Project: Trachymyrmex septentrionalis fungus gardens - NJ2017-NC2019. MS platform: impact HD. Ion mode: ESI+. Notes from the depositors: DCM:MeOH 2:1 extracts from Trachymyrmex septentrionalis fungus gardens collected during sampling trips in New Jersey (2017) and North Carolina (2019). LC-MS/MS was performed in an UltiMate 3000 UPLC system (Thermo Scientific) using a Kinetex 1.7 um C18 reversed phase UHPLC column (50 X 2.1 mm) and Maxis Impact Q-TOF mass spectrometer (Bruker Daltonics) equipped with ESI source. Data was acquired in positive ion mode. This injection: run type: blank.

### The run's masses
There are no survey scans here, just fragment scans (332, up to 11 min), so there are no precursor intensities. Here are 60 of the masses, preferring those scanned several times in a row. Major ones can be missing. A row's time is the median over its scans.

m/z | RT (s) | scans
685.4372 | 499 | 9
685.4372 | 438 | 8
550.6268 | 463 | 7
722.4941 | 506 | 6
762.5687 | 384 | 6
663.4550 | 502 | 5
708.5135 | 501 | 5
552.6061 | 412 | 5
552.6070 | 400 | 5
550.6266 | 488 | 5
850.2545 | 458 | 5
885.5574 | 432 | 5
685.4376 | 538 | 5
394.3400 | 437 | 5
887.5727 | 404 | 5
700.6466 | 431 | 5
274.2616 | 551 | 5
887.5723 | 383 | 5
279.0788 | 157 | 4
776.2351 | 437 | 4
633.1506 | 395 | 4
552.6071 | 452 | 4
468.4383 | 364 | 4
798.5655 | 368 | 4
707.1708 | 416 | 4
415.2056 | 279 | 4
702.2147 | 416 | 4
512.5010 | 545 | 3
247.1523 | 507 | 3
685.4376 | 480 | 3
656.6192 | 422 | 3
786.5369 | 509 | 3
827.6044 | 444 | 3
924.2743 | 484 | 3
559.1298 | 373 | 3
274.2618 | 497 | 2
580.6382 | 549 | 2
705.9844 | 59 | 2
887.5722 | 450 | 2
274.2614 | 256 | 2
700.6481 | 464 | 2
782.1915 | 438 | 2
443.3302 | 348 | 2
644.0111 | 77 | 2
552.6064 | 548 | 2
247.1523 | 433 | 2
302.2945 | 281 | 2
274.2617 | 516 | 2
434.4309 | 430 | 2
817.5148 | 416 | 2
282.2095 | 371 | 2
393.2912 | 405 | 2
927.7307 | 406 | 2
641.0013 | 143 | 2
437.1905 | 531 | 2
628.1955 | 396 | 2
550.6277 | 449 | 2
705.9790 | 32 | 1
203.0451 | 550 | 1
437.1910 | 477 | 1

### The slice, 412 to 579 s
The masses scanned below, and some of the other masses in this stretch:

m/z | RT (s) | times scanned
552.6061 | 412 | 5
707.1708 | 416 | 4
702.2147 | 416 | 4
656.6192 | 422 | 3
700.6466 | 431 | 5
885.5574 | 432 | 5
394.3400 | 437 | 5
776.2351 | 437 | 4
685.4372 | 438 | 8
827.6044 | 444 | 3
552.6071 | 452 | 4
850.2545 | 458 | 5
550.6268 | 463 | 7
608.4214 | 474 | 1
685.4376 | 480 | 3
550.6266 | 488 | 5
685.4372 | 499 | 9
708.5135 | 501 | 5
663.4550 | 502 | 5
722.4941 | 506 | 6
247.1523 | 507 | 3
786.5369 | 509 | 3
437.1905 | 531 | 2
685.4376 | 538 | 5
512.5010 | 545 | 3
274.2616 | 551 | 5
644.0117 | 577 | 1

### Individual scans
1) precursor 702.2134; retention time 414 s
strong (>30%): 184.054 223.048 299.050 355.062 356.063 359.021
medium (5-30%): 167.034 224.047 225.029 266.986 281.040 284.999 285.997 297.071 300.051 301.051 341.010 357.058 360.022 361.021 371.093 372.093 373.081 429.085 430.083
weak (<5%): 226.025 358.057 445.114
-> Best formula C30H34F3N3O13 as [M+H]+; not identified further.
Peak assignments:
- 223.048 C11H6F3N2+
- 373.081 C21H13N2O5+

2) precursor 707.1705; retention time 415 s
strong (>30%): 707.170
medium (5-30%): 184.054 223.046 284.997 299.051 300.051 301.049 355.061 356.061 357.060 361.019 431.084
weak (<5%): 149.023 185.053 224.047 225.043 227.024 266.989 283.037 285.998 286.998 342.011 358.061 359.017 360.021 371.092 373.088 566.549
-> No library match. Formula candidates: C30H35N4O12S2+ 0.13. By mass alone: 149.023 C8H5O3+.

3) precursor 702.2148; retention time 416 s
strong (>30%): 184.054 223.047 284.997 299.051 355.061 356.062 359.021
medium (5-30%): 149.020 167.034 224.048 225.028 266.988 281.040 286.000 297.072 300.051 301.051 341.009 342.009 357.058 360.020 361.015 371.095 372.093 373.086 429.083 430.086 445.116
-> Ion C30H35F3N3O13+; neutral C30H34F3N3O13, RDBE 14; structure open.
Peak assignments:
- 223.047 C11H6F3N2+
- 342.009 C12H8NO11+

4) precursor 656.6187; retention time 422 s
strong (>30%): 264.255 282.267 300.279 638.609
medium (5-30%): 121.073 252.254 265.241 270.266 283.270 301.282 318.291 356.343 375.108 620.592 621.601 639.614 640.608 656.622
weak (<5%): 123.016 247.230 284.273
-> Tentative composition C40H82NO5+. Some main peaks are unassigned, so the spectrum may be mixed.

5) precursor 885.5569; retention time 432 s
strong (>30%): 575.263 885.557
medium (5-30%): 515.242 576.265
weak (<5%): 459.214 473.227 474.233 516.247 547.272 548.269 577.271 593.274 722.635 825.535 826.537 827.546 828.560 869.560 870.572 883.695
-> Tentative composition C55H73N4O6+. This spectrum alone may not be enough to confirm it.

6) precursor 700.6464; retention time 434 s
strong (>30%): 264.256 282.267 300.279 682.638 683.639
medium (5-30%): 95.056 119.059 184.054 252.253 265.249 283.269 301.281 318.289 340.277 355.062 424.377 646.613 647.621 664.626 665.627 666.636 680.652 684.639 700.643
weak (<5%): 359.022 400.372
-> Tentative composition C42H86NO6+. A better scan would help confirm this. Some main peaks are unassigned, so the spectrum may be mixed.

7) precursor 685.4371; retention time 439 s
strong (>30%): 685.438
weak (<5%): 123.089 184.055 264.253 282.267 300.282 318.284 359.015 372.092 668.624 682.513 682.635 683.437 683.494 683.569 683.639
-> Ion formula C42H63NaO4P+; adduct and structure open. This ion alone may not settle the call.

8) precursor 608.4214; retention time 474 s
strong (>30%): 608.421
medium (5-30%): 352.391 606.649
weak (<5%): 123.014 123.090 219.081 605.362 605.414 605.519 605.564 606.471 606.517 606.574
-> Tentative composition C36H60NNaO3P+. This ion alone may not settle the call.

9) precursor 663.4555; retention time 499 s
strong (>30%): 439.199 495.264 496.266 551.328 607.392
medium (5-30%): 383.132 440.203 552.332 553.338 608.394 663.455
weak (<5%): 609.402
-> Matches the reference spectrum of Tris(2,4-di-tert-butylphenyl)phosphate. Formula C42H63O4P, ion [M+H]+, structure CC(C)(C)c1ccc(OP(=O)(Oc2ccc(C(C)(C)C)cc2C(C)(C)C)Oc2ccc(C(C)(C)C)cc2C(C)(C)C)c(C(C)(C)C)c1. Compound class: Organic phosphoric acids and derivatives.
Peak assignments:
- 551.328 C34H48O4P+
- 607.392 C38H56O4P+
- 663.455 precursor

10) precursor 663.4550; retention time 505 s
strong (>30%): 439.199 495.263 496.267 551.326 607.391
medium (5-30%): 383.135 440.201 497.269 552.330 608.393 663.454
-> Ion formula C42H64O4P+; adduct and structure open. A better scan would help confirm this.

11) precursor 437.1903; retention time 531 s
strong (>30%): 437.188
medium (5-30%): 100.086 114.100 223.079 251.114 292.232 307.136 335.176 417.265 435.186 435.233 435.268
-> Tentative composition C25H29N2O3S+. A better scan would help confirm this.

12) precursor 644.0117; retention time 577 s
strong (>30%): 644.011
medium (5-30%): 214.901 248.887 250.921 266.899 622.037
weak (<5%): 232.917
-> Reads as inorganic or metal-containing ion. Estimated probability 0.80.

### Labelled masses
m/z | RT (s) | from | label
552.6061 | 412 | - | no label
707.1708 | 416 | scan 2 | no label
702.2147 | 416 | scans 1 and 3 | probably C30H34F3N3O13 [M+H]+
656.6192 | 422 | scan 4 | tentatively C40H82NO5+ (the spectrum may be mixed)
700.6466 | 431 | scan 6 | tentatively C42H86NO6+ (the spectrum may be mixed)
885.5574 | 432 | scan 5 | tentatively C55H73N4O6+
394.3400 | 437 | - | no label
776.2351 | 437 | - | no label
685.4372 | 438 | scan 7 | probably C42H63NaO4P+
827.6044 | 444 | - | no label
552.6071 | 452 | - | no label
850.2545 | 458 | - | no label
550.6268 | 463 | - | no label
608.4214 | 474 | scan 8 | tentatively C36H60NNaO3P+
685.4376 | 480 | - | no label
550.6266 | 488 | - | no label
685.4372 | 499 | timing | probably [M+Na]+ of the molecule that gives 663.4550 (putatively Tris(2,4-di-tert-butylphenyl)phosphate), usually a lab contaminant
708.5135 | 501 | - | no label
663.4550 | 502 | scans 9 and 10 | putatively Tris(2,4-di-tert-butylphenyl)phosphate, C42H63O4P [M+H]+, usually a lab contaminant
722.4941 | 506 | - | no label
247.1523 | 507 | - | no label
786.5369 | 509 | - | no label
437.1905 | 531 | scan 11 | tentatively C25H29N2O3S+
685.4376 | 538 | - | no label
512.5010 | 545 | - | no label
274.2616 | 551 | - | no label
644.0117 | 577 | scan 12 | probably an inorganic or metal-containing ion

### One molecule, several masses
- At 502 s, 2 masses probably come from one molecule, putatively Tris(2,4-di-tert-butylphenyl)phosphate (C42H63O4P), usually a lab contaminant: 663.4550 [M+H]+ and 685.4372 [M+Na]+.